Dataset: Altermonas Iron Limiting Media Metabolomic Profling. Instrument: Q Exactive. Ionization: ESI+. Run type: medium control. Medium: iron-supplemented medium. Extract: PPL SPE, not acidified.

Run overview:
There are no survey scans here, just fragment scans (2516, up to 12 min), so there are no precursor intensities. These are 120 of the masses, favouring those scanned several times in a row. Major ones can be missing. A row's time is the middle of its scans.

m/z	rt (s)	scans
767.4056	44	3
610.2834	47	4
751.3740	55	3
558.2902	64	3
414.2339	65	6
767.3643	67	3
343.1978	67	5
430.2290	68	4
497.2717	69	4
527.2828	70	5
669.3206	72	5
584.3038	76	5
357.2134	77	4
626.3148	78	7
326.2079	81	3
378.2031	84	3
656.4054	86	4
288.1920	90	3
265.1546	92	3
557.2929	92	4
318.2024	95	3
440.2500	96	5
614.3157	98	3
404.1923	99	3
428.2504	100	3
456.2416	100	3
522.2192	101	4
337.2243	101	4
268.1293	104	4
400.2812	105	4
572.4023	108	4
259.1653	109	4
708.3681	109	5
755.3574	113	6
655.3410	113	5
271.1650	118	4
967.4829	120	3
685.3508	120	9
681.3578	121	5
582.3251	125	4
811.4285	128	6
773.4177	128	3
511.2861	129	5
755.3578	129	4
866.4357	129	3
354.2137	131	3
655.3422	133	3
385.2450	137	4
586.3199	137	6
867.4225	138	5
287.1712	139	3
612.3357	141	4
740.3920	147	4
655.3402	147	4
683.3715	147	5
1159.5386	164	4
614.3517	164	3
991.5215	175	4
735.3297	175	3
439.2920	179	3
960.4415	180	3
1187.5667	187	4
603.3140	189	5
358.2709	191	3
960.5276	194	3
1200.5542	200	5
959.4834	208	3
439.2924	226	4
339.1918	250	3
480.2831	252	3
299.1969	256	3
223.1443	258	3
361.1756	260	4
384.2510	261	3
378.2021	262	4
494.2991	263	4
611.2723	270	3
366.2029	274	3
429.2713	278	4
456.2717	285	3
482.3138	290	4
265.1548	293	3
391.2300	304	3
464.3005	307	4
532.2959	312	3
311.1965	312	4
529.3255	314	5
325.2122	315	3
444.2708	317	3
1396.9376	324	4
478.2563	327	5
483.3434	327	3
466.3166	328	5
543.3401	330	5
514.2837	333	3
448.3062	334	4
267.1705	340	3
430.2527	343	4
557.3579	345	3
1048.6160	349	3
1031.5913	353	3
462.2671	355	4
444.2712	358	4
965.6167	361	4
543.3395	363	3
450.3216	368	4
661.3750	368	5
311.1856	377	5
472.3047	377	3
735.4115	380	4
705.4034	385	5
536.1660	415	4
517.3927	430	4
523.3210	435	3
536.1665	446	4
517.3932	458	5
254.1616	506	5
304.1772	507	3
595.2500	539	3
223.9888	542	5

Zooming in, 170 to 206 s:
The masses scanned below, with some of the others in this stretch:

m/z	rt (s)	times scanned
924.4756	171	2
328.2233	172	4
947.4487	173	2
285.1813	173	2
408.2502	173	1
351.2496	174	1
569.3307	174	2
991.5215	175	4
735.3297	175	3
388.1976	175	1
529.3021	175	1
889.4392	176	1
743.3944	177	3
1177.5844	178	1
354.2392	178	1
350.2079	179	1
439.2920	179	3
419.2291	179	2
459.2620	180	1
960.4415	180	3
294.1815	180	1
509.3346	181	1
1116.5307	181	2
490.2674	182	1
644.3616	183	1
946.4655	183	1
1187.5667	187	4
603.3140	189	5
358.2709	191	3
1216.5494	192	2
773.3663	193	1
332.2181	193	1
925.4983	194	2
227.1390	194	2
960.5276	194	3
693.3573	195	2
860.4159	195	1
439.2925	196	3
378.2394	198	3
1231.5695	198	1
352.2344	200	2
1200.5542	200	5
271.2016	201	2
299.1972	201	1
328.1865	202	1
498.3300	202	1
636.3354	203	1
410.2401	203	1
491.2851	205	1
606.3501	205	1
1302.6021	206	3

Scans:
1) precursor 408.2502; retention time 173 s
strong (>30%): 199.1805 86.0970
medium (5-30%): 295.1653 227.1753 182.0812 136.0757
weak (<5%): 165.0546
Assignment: Tentatively Ile-Ile-Tyr, CCC(C)C(N)C(=O)NC(C(=O)NC(Cc1ccc(O)cc1)C(=O)O)C(C)CC or a related isomer (C21H33N3O5, [M+H]+). Estimated probability 0.53.
Annotated peaks: 86.0970: C5H12N+; 136.0757: C8H10NO+; 182.0812: C9H12NO3+; 199.1805: C11H23N2O+; 227.1753: C12H23N2O2+ (C9H11NO3 lost); 295.1653: C15H23N2O4+ (C6H11NO lost)
Structure candidates for C21H33N3O5 [M+H]+, most likely first: Ile-Ile-Tyr, CCC(C)C(N)C(=O)NC(C(=O)NC(Cc1ccc(O)cc1)C(=O)O)C(C)CC (0.14); Ile-Leu-Tyr, CCC(C)C(N)C(=O)NC(CC(C)C)C(=O)NC(Cc1ccc(O)cc1)C(=O)O (0.08); Leu-Leu-Tyr, CC(C)CC(N)C(=O)NC(CC(C)C)C(=O)NC(Cc1ccc(O)cc1)C(=O)O (0.06); Leu-Ile-Tyr, CCC(C)C(NC(=O)C(N)CC(C)C)C(=O)NC(Cc1ccc(O)cc1)C(=O)O (0.06); something else (0.66)

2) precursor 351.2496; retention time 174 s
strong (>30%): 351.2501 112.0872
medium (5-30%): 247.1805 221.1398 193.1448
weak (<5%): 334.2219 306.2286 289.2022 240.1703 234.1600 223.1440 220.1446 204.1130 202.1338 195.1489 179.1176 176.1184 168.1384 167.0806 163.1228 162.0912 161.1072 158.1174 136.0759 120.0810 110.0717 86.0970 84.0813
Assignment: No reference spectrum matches. Formula: undetermined. Fragments with one fitting formula: 136.0759 C8H10NO+, 86.0970 C5H12N+.

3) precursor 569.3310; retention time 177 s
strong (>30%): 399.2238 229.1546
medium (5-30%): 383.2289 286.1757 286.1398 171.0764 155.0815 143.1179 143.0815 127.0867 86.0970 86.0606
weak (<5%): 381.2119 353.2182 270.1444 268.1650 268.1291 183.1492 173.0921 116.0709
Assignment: Likely formula C26H44N6O8 ([M+H]+, ion C26H45N6O8+). Estimated probability 0.96.
Annotated peaks: 86.0606: C4H8NO+; 86.0970: C5H12N+; 116.0709: C5H10NO2+; 127.0867: C6H11N2O+; 143.0815: C6H11N2O2+; 143.1179: C7H15N2O+; 155.0815: C7H11N2O2+; 171.0764: C7H11N2O3+; 183.1492: C10H19N2O+; 229.1546: C11H21N2O3+; 268.1291: C12H18N3O4+; 286.1398: C12H20N3O5+; 286.1757: C13H24N3O4+; 383.2289: C18H31N4O5+ (C8H14N2O3 lost); 399.2238: C18H31N4O6+ (C8H14N2O2 lost)

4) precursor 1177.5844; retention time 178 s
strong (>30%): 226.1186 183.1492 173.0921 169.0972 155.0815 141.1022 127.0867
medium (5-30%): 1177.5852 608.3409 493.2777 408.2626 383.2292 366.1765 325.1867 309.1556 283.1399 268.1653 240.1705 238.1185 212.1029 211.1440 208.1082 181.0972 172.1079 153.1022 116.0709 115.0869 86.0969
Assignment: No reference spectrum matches. Formula: undetermined. Fragments with one fitting formula: 173.0921 C7H13N2O3+, 172.1079 C7H14N3O2+, 169.0972 C8H13N2O2+, 155.0815 C7H11N2O2+, 153.1022 C8H13N2O+, 141.1022 C7H13N2O+, 127.0867 C6H11N2O+, 116.0709 C5H10NO2+, 115.0869 C5H11N2O+, 86.0969 C5H12N+. Commonly read as 86.0969 (leucine or isoleucine immonium), though other structures fit.

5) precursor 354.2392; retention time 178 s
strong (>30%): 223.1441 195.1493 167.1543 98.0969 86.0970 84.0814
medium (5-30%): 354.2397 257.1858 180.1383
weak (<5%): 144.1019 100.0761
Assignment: Likely formula C18H31N3O4 ([M+H]+, ion C18H32N3O4+). Estimated probability 0.91. Likely class: Carboxylic acids and derivatives.
Annotated peaks: 84.0814: C5H10N+; 86.0970: C5H12N+; 98.0969: C6H12N+; 167.1543: C10H19N2+ (C8H13NO4 lost); 180.1383: C11H18NO+ (C7H14N2O3 lost); 195.1493: C11H19N2O+ (C7H13NO3 lost); 223.1441: C12H19N2O2+ (C6H13NO2 lost); 257.1858: C13H25N2O3+ (C5H7NO lost); 354.2397: C18H32N3O4+ (precursor)

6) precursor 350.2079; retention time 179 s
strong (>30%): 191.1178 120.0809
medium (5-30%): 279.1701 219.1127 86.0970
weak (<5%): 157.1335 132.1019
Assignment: Likely formula C18H27N3O4 ([M+H]+, ion C18H28N3O4+). Estimated probability 0.99.
Annotated peaks: 86.0970: C5H12N+; 120.0809: C8H10N+; 132.1019: C6H14NO2+; 191.1178: C11H15N2O+ (C7H13NO3 lost); 219.1127: C12H15N2O2+ (C6H13NO2 lost); 279.1701: C15H23N2O3+ (C3H5NO lost)
Structure candidates for C18H27N3O4 [M+H]+, most likely first: Ala-Phe-Leu, CC(C)CC(NC(=O)C(Cc1ccccc1)NC(=O)C(C)N)C(=O)O (0.16); Ala-Phe-Ile, CCC(C)C(NC(=O)C(Cc1ccccc1)NC(=O)C(C)N)C(=O)O (0.12); something else (0.72)

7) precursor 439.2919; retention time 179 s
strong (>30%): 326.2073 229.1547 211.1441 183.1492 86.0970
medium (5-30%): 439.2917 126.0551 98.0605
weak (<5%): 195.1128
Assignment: Likely formula C22H38N4O5 ([M+H]+, ion C22H39N4O5+). Estimated probability 0.98. Likely class: Polypeptides.
Annotated peaks: 86.0970: C5H12N+; 98.0605: C5H8NO+; 126.0551: C6H8NO2+; 183.1492: C10H19N2O+; 195.1128: C10H15N2O2+; 211.1441: C11H19N2O2+; 229.1547: C11H21N2O3+; 326.2073: C16H28N3O4+ (C6H11NO lost); 439.2917: C22H39N4O5+ (precursor)
Structure candidates for C22H38N4O5 [M+H]+, most likely first: CC(C)CC(N)C(=O)N1CCCC1C(=O)N1CCCC1C(=O)NC(CC(C)C)C(=O)O (0.09); CCC(C)C(N)C(=O)N1CCCC1C(=O)N1CCCC1C(=O)NC(CC(C)C)C(=O)O (in silico) (0.07); CCC(C)C(NC(=O)C1CCCN1C(=O)C1CCCN1C(=O)C(N)CC(C)C)C(=O)O (in silico) (0.04); CCC(C)C(N)C(=O)N1CCCC1C(=O)N1CCCC1C(=O)NC(C(=O)O)C(C)CC (in silico) (0.04); something else (0.76)

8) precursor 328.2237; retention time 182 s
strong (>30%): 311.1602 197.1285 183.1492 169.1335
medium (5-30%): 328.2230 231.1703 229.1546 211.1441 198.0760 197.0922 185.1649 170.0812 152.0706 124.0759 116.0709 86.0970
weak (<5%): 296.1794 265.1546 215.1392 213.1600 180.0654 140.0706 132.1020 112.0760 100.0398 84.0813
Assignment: Likely formula C16H29N3O4 ([M+H]+, ion C16H30N3O4+). Estimated probability 0.99.
Annotated peaks: 86.0970: C5H12N+; 116.0709: C5H10NO2+; 124.0759: C7H10NO+; 152.0706: C8H10NO2+ (C8H20N2O2 lost); 169.1335: C9H17N2O+ (C7H13NO3 lost); 170.0812: C8H12NO3+ (C8H18N2O lost); 180.0654: C9H10NO3+; 183.1492: C10H19N2O+ (C6H11NO3 lost); 185.1649: C10H21N2O+ (C6H9NO3 lost); 197.0922: C9H13N2O3+ (C7H17NO lost); 197.1285: C10H17N2O2+ (C6H13NO2 lost); 198.0760: C9H12NO4+ (C7H18N2 lost); 211.1441: C11H19N2O2+ (C5H11NO2 lost); 229.1546: C11H21N2O3+ (C5H9NO lost); 231.1703: C11H23N2O3+ (C5H7NO lost); 328.2230: C16H30N3O4+ (precursor)

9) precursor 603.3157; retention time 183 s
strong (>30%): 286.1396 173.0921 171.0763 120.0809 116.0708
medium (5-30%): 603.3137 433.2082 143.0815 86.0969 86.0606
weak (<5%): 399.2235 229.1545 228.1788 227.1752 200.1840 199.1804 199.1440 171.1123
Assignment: Likely formula C29H42N6O8 ([M+H]+, ion C29H43N6O8+). Estimated probability 0.98.
Annotated peaks: 86.0606: C4H8NO+; 86.0969: C5H12N+; 116.0708: C5H10NO2+; 120.0809: C8H10N+; 143.0815: C6H11N2O2+; 171.0763: C7H11N2O3+; 173.0921: C7H13N2O3+; 199.1804: C11H23N2O+; 286.1396: C12H20N3O5+; 433.2082: C21H29N4O6+ (C8H14N2O2 lost); 603.3137: C29H43N6O8+ (precursor)

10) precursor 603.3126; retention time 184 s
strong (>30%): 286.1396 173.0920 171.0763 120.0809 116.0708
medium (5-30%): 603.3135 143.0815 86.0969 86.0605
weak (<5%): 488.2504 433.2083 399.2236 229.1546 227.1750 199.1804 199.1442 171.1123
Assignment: Likely formula C29H42N6O8 ([M+H]+, ion C29H43N6O8+). Estimated probability 0.98.
Annotated peaks: 86.0605: C4H8NO+; 86.0969: C5H12N+; 116.0708: C5H10NO2+; 120.0809: C8H10N+; 143.0815: C6H11N2O2+; 171.0763: C7H11N2O3+; 173.0920: C7H13N2O3+; 286.1396: C12H20N3O5+; 433.2083: C21H29N4O6+ (C8H14N2O2 lost); 603.3135: C29H43N6O8+ (precursor)

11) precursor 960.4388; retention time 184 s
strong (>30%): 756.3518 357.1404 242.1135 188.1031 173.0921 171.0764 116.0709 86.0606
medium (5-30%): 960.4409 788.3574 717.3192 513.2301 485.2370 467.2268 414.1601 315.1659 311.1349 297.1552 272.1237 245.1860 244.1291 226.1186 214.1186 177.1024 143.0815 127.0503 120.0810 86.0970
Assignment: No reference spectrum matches. Formula: undetermined. Fragments with one fitting formula: 173.0921 C7H13N2O3+, 171.0764 C7H11N2O3+, 143.0815 C6H11N2O2+, 127.0503 C5H7N2O2+, 120.0810 C8H10N+, 116.0709 C5H10NO2+, 86.0970 C5H12N+, 86.0606 C4H8NO+. Commonly read as 120.0810 (phenylalanine immonium), 86.0970 (leucine or isoleucine immonium), though other structures fit.

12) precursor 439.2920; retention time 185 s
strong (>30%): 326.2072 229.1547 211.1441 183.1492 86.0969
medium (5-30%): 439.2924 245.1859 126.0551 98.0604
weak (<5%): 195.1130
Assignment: Likely formula C22H38N4O5 ([M+H]+, ion C22H39N4O5+). Estimated probability 0.97. Likely class: Polypeptides.
Annotated peaks: 86.0969: C5H12N+; 98.0604: C5H8NO+; 126.0551: C6H8NO2+; 183.1492: C10H19N2O+; 195.1130: C10H15N2O2+; 211.1441: C11H19N2O2+; 229.1547: C11H21N2O3+; 245.1859: C12H25N2O3+ (C10H14N2O2 lost); 326.2072: C16H28N3O4+ (C6H11NO lost); 439.2924: C22H39N4O5+ (precursor)
Structure candidates for C22H38N4O5 [M+H]+, most likely first: CC(C)CC(N)C(=O)N1CCCC1C(=O)N1CCCC1C(=O)NC(CC(C)C)C(=O)O (0.09); CCC(C)C(N)C(=O)N1CCCC1C(=O)N1CCCC1C(=O)NC(CC(C)C)C(=O)O (in silico) (0.07); CCC(C)C(NC(=O)C1CCCN1C(=O)C1CCCN1C(=O)C(N)CC(C)C)C(=O)O (in silico) (0.04); CCC(C)C(N)C(=O)N1CCCC1C(=O)N1CCCC1C(=O)NC(C(=O)O)C(C)CC (in silico) (0.04); something else (0.76)

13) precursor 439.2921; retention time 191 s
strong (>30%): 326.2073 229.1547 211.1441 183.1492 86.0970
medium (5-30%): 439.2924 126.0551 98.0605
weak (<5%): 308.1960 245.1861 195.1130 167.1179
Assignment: Likely formula C22H38N4O5 ([M+H]+, ion C22H39N4O5+). Estimated probability 0.97. Likely class: Polypeptides.
Annotated peaks: 86.0970: C5H12N+; 98.0605: C5H8NO+; 126.0551: C6H8NO2+; 183.1492: C10H19N2O+; 195.1130: C10H15N2O2+; 211.1441: C11H19N2O2+; 229.1547: C11H21N2O3+; 326.2073: C16H28N3O4+ (C6H11NO lost); 439.2924: C22H39N4O5+ (precursor)
Structure candidates for C22H38N4O5 [M+H]+, most likely first: CC(C)CC(N)C(=O)N1CCCC1C(=O)N1CCCC1C(=O)NC(CC(C)C)C(=O)O (0.09); CCC(C)C(N)C(=O)N1CCCC1C(=O)N1CCCC1C(=O)NC(CC(C)C)C(=O)O (in silico) (0.07); CCC(C)C(NC(=O)C1CCCN1C(=O)C1CCCN1C(=O)C(N)CC(C)C)C(=O)O (in silico) (0.04); CCC(C)C(N)C(=O)N1CCCC1C(=O)N1CCCC1C(=O)NC(C(=O)O)C(C)CC (in silico) (0.04); something else (0.76)

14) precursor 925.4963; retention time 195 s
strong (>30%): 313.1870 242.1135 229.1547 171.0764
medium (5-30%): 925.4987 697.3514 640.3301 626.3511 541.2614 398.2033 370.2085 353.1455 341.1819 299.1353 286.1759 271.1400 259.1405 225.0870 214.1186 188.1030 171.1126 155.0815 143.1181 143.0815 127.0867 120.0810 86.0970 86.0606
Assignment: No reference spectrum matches. Formula: undetermined. Fragments with one fitting formula: 171.0764 C7H11N2O3+, 155.0815 C7H11N2O2+, 143.1181 C7H15N2O+, 143.0815 C6H11N2O2+, 127.0867 C6H11N2O+, 120.0810 C8H10N+, 86.0970 C5H12N+, 86.0606 C4H8NO+. Commonly read as 86.0970 (leucine or isoleucine immonium), though other structures fit.

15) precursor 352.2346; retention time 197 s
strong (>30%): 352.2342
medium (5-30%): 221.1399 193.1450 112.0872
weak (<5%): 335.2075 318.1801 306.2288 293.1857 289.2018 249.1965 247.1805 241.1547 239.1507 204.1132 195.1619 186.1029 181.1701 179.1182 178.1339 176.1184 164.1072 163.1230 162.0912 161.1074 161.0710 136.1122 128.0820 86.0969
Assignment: The ion is C17H30N5O3+. Estimated probability 0.98. Likely class: Carboxylic acids and derivatives.
Annotated peaks: 112.0872: C5H10N3+; 128.0820: C5H10N3O+; 136.1122: C9H14N+; 161.0710: C9H9N2O+ (C8H21N3O2 lost); 161.1074: C10H13N2+ (C7H17N3O3 lost); 162.0912: C10H12NO+ (C7H18N4O2 lost); 176.1184: C10H14N3+ (C7H16N2O3 lost); 178.1339: C10H16N3+ (C7H14N2O3 lost); 179.1182: C10H15N2O+ (C7H15N3O2 lost); 193.1450: C10H17N4+ (C7H13NO3 lost); 204.1132: C11H14N3O+ (C6H16N2O2 lost); 241.1547: C12H21N2O3+ (C5H9N3 lost); 247.1805: C15H23N2O+ (C2H7N3O2 lost); 293.1857: C16H25N2O3+ (CH5N3 lost); 335.2075: C17H27N4O3+ (NH3 lost); 352.2342: C17H30N5O3+ (precursor)

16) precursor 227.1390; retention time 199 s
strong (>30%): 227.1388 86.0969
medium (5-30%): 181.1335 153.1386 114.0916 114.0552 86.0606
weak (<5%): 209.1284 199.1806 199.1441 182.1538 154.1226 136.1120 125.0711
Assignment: Likely formula C11H18N2O3 ([M+H]+, ion C11H19N2O3+). Estimated probability 0.96. Likely class: Carboxylic acids and derivatives.
Annotated peaks: 86.0606: C4H8NO+ (C7H11NO2 lost); 86.0969: C5H12N+ (C6H7NO3 lost); 114.0552: C5H8NO2+ (C6H11NO lost); 114.0916: C6H12NO+ (C5H7NO2 lost); 153.1386: C9H17N2+ (C2H2O3 lost); 154.1226: C9H16NO+ (C2H3NO2 lost); 181.1335: C10H17N2O+ (CH2O2 lost); 199.1441: C10H19N2O2+ (CO lost); 209.1284: C11H17N2O2+ (H2O lost); 227.1388: C11H19N2O3+ (precursor)
Structure candidates for C11H18N2O3 [M+H]+, most likely first: CC(C)CC1NC(=O)C2C(O)CCN2C1=O (0.27); cyclo(L-Leu-L-4-Hyp), CC(C)CC1NC(=O)C2CC(O)CN2C1=O (0.12); cyclo(2-Hydroxy-Pro-Leu), CC(C)CC1NC(=O)C2(O)CCCN2C1=O (0.09); CCC(C)C1NC(=O)C2C(O)CCN2C1=O (0.06); CC(C)CC1N=C(O)C2CCC(O)N2C1=O (0.06); something else (0.40)

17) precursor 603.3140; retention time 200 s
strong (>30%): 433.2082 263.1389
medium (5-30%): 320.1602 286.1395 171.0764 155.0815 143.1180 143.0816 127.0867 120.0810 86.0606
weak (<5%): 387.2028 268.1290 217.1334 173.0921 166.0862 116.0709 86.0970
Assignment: Likely formula C29H42N6O8 ([M+H]+, ion C29H43N6O8+). Estimated probability 0.99. Likely class: Carboxylic acids and derivatives.
Annotated peaks: 86.0606: C4H8NO+; 86.0970: C5H12N+; 116.0709: C5H10NO2+; 120.0810: C8H10N+; 127.0867: C6H11N2O+; 143.0816: C6H11N2O2+; 143.1180: C7H15N2O+; 155.0815: C7H11N2O2+; 171.0764: C7H11N2O3+; 263.1389: C14H19N2O3+; 268.1290: C12H18N3O4+; 286.1395: C12H20N3O5+; 320.1602: C16H22N3O4+; 433.2082: C21H29N4O6+ (C8H14N2O2 lost)

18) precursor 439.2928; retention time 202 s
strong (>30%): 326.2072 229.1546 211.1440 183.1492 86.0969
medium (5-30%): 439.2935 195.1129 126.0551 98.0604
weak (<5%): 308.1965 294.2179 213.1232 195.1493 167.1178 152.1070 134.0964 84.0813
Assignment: Likely formula C22H38N4O5 ([M+H]+, ion C22H39N4O5+). Estimated probability 0.97. Likely class: Polypeptides.
Annotated peaks: 86.0969: C5H12N+; 98.0604: C5H8NO+; 126.0551: C6H8NO2+; 134.0964: C9H12N+; 183.1492: C10H19N2O+; 195.1129: C10H15N2O2+; 211.1440: C11H19N2O2+; 229.1546: C11H21N2O3+; 326.2072: C16H28N3O4+ (C6H11NO lost); 439.2935: C22H39N4O5+ (precursor)
Structure candidates for C22H38N4O5 [M+H]+, most likely first: CC(C)CC(N)C(=O)N1CCCC1C(=O)N1CCCC1C(=O)NC(CC(C)C)C(=O)O (0.09); CCC(C)C(N)C(=O)N1CCCC1C(=O)N1CCCC1C(=O)NC(CC(C)C)C(=O)O (in silico) (0.07); CCC(C)C(NC(=O)C1CCCN1C(=O)C1CCCN1C(=O)C(N)CC(C)C)C(=O)O (in silico) (0.04); CCC(C)C(N)C(=O)N1CCCC1C(=O)N1CCCC1C(=O)NC(C(=O)O)C(C)CC (in silico) (0.04); something else (0.76)

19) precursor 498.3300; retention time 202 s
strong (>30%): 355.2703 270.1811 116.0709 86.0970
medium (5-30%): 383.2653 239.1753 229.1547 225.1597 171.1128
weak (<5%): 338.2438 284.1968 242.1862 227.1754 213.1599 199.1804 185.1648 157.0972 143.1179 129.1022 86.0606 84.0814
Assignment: Likely formula C24H43N5O6 ([M+H]+, ion C24H44N5O6+). Estimated probability 0.97.
Annotated peaks: 86.0970: C5H12N+; 116.0709: C5H10NO2+; 171.1128: C8H15N2O2+; 225.1597: C12H21N2O2+; 229.1547: C11H21N2O3+; 239.1753: C13H23N2O2+; 270.1811: C13H24N3O3+; 355.2703: C18H35N4O3+ (C6H9NO3 lost); 383.2653: C19H35N4O4+ (C5H9NO2 lost)

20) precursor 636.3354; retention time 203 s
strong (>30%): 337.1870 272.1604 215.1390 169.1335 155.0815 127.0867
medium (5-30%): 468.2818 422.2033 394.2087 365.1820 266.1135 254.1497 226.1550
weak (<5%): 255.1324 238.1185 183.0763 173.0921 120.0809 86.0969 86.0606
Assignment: Likely formula C29H45N7O9 ([M+H]+, ion C29H46N7O9+). Estimated probability 0.96. Likely class: Polypeptides.
Annotated peaks: 127.0867: C6H11N2O+; 155.0815: C7H11N2O2+; 169.1335: C9H17N2O+; 215.1390: C10H19N2O3+; 226.1550: C11H20N3O2+; 254.1497: C12H20N3O3+; 266.1135: C12H16N3O4+; 272.1604: C12H22N3O4+; 422.2033: C19H28N5O6+; 468.2818: C22H38N5O6+ (C7H8N2O3 lost)
Structure candidates for C29H45N7O9 [M+H]+, most likely first: CC(C)C(NC(=O)C1CCCN1C(=O)CNC(=O)C(NC(=O)C1CCCN1C(=O)CNC(=O)C1CCC(=O)N1)C(C)C)C(=O)O (in silico) (0.15); something else (0.85)

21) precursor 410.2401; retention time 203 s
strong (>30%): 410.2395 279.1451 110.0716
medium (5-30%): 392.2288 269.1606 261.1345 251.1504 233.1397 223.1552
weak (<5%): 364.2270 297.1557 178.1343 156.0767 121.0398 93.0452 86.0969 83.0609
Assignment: Likely formula C19H31N5O5 ([M+H]+, ion C19H32N5O5+). Estimated probability 0.95. Likely class: Polypeptides.
Annotated peaks: 110.0716: C5H8N3+; 233.1397: C12H17N4O+ (C7H15NO4 lost); 251.1504: C12H19N4O2+ (C7H13NO3 lost); 261.1345: C13H17N4O2+ (C6H15NO3 lost); 269.1606: C12H21N4O3+ (C7H11NO2 lost); 279.1451: C13H19N4O3+ (C6H13NO2 lost); 297.1557: C13H21N4O4+ (C6H11NO lost); 392.2288: C19H30N5O4+ (H2O lost); 410.2395: C19H32N5O5+ (precursor)

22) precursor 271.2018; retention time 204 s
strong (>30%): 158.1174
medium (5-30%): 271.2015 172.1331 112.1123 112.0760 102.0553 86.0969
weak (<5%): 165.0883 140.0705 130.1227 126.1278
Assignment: Likely formula C14H26N2O3 ([M+H]+, ion C14H27N2O3+). Estimated probability 0.96. Likely class: Carboxylic acids and derivatives.
Annotated peaks: 86.0969: C5H12N+ (C9H15NO3 lost); 102.0553: C4H8NO2+ (C10H19NO lost); 112.0760: C6H10NO+ (C8H17NO2 lost); 112.1123: C7H14N+ (C7H13NO3 lost); 130.1227: C7H16NO+ (C7H11NO2 lost); 158.1174: C8H16NO2+ (C6H11NO lost); 172.1331: C9H18NO2+ (C5H9NO lost); 271.2015: C14H27N2O3+ (precursor)
Structure candidates for C14H26N2O3 [M+H]+, most likely first: CC(C)CC(NC(C)C(=O)NC1CCCC1)C(=O)O (0.45); CC(C)CC(NC(C)C(=O)N1CCCCC1)C(=O)O (0.19); something else (0.36)

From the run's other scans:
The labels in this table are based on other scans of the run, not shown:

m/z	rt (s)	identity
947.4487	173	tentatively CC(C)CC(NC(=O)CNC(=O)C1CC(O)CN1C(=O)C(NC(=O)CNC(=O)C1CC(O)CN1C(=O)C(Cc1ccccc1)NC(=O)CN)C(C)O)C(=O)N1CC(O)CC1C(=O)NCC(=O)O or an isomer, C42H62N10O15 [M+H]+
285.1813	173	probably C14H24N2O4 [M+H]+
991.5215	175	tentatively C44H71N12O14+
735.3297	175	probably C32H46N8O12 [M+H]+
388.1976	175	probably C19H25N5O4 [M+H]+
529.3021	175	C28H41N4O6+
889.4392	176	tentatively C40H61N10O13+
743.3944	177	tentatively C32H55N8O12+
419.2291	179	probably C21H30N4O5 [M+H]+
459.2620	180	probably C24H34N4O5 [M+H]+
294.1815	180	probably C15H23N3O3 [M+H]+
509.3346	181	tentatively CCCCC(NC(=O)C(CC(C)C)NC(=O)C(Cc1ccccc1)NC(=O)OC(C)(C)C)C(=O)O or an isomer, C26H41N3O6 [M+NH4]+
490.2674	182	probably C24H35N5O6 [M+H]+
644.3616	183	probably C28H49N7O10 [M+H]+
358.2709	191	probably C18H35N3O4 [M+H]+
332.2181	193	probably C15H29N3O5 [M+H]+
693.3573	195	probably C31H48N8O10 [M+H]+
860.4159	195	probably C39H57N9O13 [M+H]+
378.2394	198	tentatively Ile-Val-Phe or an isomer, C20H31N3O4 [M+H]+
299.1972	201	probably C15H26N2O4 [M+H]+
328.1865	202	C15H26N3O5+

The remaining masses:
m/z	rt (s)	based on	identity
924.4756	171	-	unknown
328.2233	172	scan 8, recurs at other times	probably C16H29N3O4 [M+H]+ (perhaps background, or a peak's tail)
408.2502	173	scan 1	tentatively Ile-Ile-Tyr or an isomer, C21H33N3O5 [M+H]+
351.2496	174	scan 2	unknown
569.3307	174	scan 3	probably C26H44N6O8 [M+H]+
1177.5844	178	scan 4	unknown
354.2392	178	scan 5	probably C18H31N3O4 [M+H]+
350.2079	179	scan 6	probably C18H27N3O4 [M+H]+
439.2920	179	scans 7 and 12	probably C22H38N4O5 [M+H]+
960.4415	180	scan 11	unknown
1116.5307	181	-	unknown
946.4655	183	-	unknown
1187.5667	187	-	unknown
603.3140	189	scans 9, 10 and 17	probably C29H42N6O8 [M+H]+
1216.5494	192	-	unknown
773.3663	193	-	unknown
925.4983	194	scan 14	unknown
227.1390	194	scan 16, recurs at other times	probably C11H18N2O3 [M+H]+ (perhaps background, or a peak's tail)
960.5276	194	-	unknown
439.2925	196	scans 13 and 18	probably C22H38N4O5 [M+H]+
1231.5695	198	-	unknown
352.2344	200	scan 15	C17H30N5O3+
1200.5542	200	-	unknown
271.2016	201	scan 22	probably C14H26N2O3 [M+H]+
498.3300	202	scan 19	probably C24H43N5O6 [M+H]+
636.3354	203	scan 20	probably C29H45N7O9 [M+H]+
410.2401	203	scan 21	probably C19H31N5O5 [M+H]+
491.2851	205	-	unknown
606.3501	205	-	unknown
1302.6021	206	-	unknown